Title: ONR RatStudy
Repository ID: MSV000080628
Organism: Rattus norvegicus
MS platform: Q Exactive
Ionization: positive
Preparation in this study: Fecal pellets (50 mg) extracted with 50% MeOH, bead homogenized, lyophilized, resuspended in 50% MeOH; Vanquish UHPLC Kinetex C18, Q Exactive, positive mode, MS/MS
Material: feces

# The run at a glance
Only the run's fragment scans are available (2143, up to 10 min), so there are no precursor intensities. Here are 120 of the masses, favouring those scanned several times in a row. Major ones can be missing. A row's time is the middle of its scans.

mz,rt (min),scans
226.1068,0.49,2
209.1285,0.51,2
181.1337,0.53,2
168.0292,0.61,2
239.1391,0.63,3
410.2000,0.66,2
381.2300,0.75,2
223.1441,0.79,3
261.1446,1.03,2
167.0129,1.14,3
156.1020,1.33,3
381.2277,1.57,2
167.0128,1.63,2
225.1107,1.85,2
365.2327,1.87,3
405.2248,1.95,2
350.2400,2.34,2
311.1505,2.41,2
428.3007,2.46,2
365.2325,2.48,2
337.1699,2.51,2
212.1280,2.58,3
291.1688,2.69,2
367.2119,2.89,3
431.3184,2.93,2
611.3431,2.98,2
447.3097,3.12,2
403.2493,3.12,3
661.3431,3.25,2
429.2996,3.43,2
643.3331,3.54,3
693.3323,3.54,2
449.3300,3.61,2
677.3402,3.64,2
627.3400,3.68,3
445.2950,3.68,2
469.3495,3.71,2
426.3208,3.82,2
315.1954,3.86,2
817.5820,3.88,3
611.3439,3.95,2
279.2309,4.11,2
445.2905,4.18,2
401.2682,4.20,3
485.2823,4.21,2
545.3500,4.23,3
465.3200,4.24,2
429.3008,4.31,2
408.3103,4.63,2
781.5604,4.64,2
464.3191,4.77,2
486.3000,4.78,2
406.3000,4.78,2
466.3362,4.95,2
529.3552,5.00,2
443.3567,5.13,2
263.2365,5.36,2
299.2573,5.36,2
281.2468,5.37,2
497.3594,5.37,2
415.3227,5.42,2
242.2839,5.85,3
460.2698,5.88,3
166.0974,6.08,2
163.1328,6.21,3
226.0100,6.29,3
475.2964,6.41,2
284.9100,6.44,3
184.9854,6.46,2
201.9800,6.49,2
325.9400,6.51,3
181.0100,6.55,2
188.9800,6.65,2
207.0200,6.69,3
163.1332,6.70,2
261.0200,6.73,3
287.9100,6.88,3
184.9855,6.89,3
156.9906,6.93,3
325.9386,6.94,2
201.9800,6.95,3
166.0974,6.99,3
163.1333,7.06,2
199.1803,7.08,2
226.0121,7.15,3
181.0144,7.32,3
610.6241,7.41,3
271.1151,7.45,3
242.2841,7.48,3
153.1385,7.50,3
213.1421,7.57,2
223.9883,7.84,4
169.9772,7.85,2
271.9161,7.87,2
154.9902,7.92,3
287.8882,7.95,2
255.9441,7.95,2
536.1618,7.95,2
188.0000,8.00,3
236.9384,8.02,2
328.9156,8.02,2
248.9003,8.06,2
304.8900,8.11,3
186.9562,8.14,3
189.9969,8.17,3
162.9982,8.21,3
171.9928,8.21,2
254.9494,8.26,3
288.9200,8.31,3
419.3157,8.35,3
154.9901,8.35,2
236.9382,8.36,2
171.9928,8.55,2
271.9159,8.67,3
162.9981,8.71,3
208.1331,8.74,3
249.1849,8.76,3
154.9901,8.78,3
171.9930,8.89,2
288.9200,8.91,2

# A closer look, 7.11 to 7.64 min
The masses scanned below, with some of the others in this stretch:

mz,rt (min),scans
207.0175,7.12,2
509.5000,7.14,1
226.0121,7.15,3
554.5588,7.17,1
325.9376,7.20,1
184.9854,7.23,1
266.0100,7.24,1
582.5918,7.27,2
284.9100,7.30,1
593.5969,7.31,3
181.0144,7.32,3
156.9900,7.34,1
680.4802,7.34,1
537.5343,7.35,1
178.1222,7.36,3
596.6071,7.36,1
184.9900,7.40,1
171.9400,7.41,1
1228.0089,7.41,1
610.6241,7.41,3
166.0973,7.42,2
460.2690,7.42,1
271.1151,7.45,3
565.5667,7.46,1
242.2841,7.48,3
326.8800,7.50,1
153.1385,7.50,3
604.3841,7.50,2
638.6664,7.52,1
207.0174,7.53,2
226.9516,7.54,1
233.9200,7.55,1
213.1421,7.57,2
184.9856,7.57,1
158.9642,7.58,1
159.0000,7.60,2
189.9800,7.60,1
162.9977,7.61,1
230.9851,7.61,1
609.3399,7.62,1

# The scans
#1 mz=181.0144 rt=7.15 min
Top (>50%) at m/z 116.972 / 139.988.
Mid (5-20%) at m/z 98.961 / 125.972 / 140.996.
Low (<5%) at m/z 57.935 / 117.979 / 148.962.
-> Reads as inorganic or metal-containing ion.

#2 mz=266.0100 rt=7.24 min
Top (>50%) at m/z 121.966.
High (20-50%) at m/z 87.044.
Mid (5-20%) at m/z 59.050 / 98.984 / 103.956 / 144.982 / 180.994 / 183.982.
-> Reads as inorganic or metal-containing ion.

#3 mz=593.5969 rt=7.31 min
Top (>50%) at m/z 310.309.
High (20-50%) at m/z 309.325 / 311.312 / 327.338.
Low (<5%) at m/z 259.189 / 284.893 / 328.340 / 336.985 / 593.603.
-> Likely CCCCCCCCCCCCCCCCCC(=O)NCCNC(=O)CCCCCCCCCCCCCCCCC or a close isomer (C38H76N2O2, [M+H]+). Class: Fatty Acyls.
Peaks:
  309.325: C20H41N2+
  310.309: C20H40NO+
  327.338: C20H43N2O+
  593.603: C38H77N2O2+ precursor

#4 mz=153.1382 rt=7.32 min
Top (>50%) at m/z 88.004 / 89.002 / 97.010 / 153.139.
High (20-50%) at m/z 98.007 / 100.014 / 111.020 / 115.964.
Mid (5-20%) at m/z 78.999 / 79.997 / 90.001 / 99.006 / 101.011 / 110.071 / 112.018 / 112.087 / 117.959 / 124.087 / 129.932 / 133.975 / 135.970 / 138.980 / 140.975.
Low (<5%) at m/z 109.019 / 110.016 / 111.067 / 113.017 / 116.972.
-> Best ion formula, uncertain: C9H17N2+. This scan alone may not settle the call. Much of the strong signal is not assigned to this ion.

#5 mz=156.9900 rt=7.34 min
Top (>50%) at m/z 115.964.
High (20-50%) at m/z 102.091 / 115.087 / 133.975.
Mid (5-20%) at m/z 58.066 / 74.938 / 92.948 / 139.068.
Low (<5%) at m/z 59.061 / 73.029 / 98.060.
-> Reads as inorganic or metal-containing ion. This scan alone may not settle the call.

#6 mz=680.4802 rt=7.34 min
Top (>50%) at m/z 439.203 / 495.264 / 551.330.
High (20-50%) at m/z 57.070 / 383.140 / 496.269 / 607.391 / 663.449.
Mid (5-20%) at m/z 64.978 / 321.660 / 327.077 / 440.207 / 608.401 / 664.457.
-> [M+NH4]+ of C42H63O4P, probably Tris(2,4-di-tert-butylphenyl)phosphate, CC(C)(C)c1ccc(OP(=O)(Oc2ccc(C(C)(C)C)cc2C(C)(C)C)Oc2ccc(C(C)(C)C)cc2C(C)(C)C)c(C(C)(C)C)c1. Class: Organic phosphoric acids and derivatives.
Structure candidates for C42H63O4P [M+NH4]+, most likely first:
  Tris(2,4-di-tert-butylphenyl)phosphate, CC(C)(C)c1ccc(OP(=O)(Oc2ccc(C(C)(C)C)cc2C(C)(C)C)Oc2ccc(C(C)(C)C)cc2C(C)(C)C)c(C(C)(C)C)c1, p=86%
  none of these, p=14%
Peaks:
  57.070: C4H9+ (*C(C)(C)C)
  327.077: C18H16O4P+
  383.140: C22H24O4P+
  439.203: C26H32O4P+
  495.264: C30H40O4P+ loss of C12H27N
  551.330: C34H48O4P+ loss of C8H19N
  607.391: C38H56O4P+ loss of C4H11N
  608.401: C38H57O4P+•
  663.449: C42H64O4P+ loss of NH3

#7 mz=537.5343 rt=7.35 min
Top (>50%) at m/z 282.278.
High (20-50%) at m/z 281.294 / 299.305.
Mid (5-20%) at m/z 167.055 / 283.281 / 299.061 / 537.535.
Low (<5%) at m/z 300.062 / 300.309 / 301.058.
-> Tentatively N-[2-(hexadecanoylamino)ethyl]hexadecanamide, CCCCCCCCCCCCCCCC(=O)NCCNC(=O)CCCCCCCCCCCCCCC or a related isomer (C34H68N2O2, [M+H]+). Class: Fatty Acyls. This scan alone may not settle the call.
Peaks:
  281.294: C18H37N2+
  282.278: C18H36NO+
  299.305: C18H39N2O+
  537.535: C34H69N2O2+ precursor

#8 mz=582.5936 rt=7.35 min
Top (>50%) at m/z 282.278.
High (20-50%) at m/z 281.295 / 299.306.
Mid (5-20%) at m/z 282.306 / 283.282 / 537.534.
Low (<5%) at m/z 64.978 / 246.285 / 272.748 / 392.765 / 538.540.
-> Likely N-[2-(hexadecanoylamino)ethyl]octadecanamide, CCCCCCCCCCCCCCCCCC(=O)NCCNC(=O)CCCCCCCCCCCCCCC or a close isomer (C36H72N2O2, [M+NH4]+).
Peaks:
  281.295: C18H37N2+
  282.278: C18H36NO+
  299.306: C18H39N2O+
  537.534: C34H69N2O2+ loss of C2H7N

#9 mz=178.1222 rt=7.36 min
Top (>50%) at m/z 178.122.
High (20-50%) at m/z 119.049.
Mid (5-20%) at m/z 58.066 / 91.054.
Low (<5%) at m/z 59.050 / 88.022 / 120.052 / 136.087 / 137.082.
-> Ion formula C11H16NO+; adduct and structure open. This scan alone may not settle the call.
Structure candidates for C11H16NO [M]+, most likely first:
  (2-formylphenyl)methyl-trimethylazanium, C[N+](C)(C)Cc1ccccc1C=O, p=7%
  (3-formylphenyl)methyl-trimethylazanium, C[N+](C)(C)Cc1cccc(C=O)c1, p=4%
  none of these, p=89%
Peaks:
  58.066: C3H8N+ loss of C8H8O
  59.050: C3H7O+ loss of C8H9N
  91.054: C7H7+ loss of C4H9NO
  119.049: C8H7O+ loss of C3H9N
  178.122: C11H16NO+ precursor

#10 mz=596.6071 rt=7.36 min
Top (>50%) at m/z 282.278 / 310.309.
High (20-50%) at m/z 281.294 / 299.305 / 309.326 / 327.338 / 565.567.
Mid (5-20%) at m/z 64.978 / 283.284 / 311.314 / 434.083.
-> Tentatively N-[2-(heptadecanoylamino)ethyl]octadecanamide, CCCCCCCCCCCCCCCCCC(=O)NCCNC(=O)CCCCCCCCCCCCCCCC or a related isomer (C37H74N2O2, [M+NH4]+).
Peaks:
  281.294: C18H37N2+
  282.278: C18H36NO+
  299.305: C18H39N2O+
  309.326: C20H41N2+
  310.309: C20H40NO+
  327.338: C20H43N2O+
  565.567: C36H73N2O2+ loss of CH5N

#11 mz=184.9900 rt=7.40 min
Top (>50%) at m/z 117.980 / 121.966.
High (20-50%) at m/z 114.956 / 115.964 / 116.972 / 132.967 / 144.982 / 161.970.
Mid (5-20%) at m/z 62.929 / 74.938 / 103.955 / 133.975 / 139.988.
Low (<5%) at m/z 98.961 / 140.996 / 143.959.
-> Reads as inorganic or metal-containing ion.

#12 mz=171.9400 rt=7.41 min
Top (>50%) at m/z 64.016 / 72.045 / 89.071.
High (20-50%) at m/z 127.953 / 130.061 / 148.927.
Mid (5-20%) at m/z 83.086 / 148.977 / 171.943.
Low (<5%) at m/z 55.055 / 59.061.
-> Unassigned.

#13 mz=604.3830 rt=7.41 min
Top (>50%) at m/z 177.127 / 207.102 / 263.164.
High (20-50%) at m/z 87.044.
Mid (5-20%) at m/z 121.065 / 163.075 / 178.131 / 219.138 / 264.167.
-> [M+NH4]+ of C34H50O8, probably Cc1cc(CCC(=O)OCCOCCOCCOC(=O)CCc2cc(C)c(O)c(C(C)(C)C)c2)cc(C(C)(C)C)c1O. Class: Benzene and substituted derivatives.
Structure candidates for C34H50O8 [M+NH4]+, most likely first:
  Cc1cc(CCC(=O)OCCOCCOCCOC(=O)CCc2cc(C)c(O)c(C(C)(C)C)c2)cc(C(C)(C)C)c1O, p=85%
  none of these, p=15%
Peaks:
  87.044: C4H7O2+
  121.065: C8H9O+
  163.075: C10H11O2+
  177.127: C12H17O+ (*Cc1cc(C)c(O)c(C(C)(C)C)c1)
  207.102: C12H15O3+
  219.138: C14H19O2+ (*C(=O)CCc1cc(C)c(O)c(C(C)(C)C)c1)
  263.164: C16H23O3+ (*CCOC(=O)CCc1cc(C)c(O)c(C(C)(C)C)c1)

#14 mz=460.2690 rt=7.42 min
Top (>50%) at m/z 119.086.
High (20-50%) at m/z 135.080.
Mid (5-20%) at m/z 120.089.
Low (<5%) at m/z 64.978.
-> By mass alone: 119.086 C9H11+. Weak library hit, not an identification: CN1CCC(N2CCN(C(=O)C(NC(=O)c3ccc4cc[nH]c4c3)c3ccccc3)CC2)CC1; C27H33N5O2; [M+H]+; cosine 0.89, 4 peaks.

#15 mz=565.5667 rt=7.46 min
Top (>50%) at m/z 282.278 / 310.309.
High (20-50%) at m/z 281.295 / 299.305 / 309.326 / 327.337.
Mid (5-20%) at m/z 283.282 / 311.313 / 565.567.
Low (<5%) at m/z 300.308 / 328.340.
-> Likely N-[2-(hexadecanoylamino)ethyl]octadecanamide, CCCCCCCCCCCCCCCCCC(=O)NCCNC(=O)CCCCCCCCCCCCCCC or a close isomer (C36H72N2O2, [M+H]+). Class: Fatty Acyls.
Peaks:
  281.295: C18H37N2+
  282.278: C18H36NO+
  299.305: C18H39N2O+
  309.326: C20H41N2+
  310.309: C20H40NO+
  327.337: C20H43N2O+
  565.567: C36H73N2O2+ precursor

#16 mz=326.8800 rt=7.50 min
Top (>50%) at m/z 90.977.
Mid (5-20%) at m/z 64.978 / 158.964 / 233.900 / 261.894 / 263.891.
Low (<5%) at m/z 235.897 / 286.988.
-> Reads as inorganic or metal-containing ion.

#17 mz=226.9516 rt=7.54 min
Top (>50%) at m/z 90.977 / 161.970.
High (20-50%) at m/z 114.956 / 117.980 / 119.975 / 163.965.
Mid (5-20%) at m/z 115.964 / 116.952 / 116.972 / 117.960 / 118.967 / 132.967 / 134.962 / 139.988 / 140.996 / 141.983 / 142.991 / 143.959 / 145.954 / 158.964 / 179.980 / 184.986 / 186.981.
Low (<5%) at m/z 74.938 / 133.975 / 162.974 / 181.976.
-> Reads as salt cluster ion.

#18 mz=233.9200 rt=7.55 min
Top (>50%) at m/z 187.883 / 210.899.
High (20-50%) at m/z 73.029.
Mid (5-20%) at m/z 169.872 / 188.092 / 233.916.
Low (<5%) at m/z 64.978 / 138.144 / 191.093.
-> Reads as inorganic or metal-containing ion.

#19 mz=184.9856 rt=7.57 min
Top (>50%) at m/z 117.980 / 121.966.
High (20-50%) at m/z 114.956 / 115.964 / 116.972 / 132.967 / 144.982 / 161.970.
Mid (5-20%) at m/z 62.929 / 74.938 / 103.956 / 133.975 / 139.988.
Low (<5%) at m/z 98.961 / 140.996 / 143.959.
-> Reads as inorganic or metal-containing ion.

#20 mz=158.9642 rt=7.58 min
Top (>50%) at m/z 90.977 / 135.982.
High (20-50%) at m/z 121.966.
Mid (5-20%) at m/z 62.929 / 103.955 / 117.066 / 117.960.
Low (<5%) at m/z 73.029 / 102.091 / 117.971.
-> Reads as salt cluster ion.

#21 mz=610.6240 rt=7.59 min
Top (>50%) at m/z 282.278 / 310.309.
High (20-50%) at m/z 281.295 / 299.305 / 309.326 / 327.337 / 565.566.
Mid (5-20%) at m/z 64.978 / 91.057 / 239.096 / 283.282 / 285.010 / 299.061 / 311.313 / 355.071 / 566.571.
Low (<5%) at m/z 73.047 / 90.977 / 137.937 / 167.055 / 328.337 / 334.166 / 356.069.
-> Mass differences fit C2H7N to 565.566. Ranked ion formulas (unconfirmed): C38H80N3O2+, score 0.42.

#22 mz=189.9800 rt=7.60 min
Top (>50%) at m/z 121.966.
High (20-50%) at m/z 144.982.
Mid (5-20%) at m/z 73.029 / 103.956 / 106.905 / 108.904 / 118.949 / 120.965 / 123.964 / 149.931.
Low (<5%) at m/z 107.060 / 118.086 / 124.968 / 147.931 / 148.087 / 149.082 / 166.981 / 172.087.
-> Reads as inorganic or metal-containing ion.

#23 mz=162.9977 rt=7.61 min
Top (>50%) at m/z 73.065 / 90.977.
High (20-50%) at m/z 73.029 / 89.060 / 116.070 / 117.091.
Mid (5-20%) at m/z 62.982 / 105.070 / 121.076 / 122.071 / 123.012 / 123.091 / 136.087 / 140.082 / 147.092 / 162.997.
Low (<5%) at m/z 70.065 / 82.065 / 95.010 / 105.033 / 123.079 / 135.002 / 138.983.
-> No annotation.

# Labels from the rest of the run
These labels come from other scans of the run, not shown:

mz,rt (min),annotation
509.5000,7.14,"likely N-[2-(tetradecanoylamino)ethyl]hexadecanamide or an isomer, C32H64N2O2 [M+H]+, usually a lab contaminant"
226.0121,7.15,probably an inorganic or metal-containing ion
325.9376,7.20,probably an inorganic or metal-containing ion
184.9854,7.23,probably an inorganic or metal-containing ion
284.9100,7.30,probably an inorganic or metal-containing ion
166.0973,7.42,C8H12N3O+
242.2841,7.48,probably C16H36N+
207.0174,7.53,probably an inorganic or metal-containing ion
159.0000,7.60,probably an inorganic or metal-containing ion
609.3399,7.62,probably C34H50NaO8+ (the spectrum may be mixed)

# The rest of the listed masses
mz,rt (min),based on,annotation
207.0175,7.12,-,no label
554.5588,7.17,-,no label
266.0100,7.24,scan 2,probably an inorganic or metal-containing ion
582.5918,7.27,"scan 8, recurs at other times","likely N-[2-(hexadecanoylamino)ethyl]octadecanamide or an isomer, C36H72N2O2 [M+NH4]+, usually a lab contaminant (perhaps background, or a peak's tail)"
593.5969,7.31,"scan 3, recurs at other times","likely CCCCCCCCCCCCCCCCCC(=O)NCCNC(=O)CCCCCCCCCCCCCCCCC or an isomer, C38H76N2O2 [M+H]+, usually a lab contaminant (perhaps background, or a peak's tail)"
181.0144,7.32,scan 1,probably an inorganic or metal-containing ion
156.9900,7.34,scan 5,probably an inorganic or metal-containing ion
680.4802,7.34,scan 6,"likely Tris(2,4-di-tert-butylphenyl)phosphate, C42H63O4P [M+NH4]+, usually a lab contaminant"
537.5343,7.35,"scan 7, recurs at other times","tentatively N-[2-(hexadecanoylamino)ethyl]hexadecanamide or an isomer, C34H68N2O2 [M+H]+, usually a lab contaminant (perhaps background, or a peak's tail)"
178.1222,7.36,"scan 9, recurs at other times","probably C11H16NO+ (perhaps background, or a peak's tail)"
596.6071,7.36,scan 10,"tentatively N-[2-(heptadecanoylamino)ethyl]octadecanamide or an isomer, C37H74N2O2 [M+NH4]+, usually a lab contaminant"
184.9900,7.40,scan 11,probably an inorganic or metal-containing ion
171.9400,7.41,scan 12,no label
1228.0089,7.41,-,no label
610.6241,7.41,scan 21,no label
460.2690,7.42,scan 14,no label
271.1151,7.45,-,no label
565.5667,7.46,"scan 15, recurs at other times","likely N-[2-(hexadecanoylamino)ethyl]octadecanamide or an isomer, C36H72N2O2 [M+H]+, usually a lab contaminant (perhaps background, or a peak's tail)"
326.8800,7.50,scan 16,probably an inorganic or metal-containing ion
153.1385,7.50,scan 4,tentatively C9H17N2+ (the spectrum may be mixed)
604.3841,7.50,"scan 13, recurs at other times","likely Cc1cc(CCC(=O)OCCOCCOCCOC(=O)CCc2cc(C)c(O)c(C(C)(C)C)c2)cc(C(C)(C)C)c1O, C34H50O8 [M+NH4]+, usually a lab contaminant (perhaps background, or a peak's tail)"
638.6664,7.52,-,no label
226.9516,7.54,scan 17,probably a salt cluster ion
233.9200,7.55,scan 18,probably an inorganic or metal-containing ion
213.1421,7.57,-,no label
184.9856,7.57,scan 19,probably an inorganic or metal-containing ion
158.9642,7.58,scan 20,probably a salt cluster ion
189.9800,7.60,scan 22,probably an inorganic or metal-containing ion
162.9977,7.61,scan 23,no label
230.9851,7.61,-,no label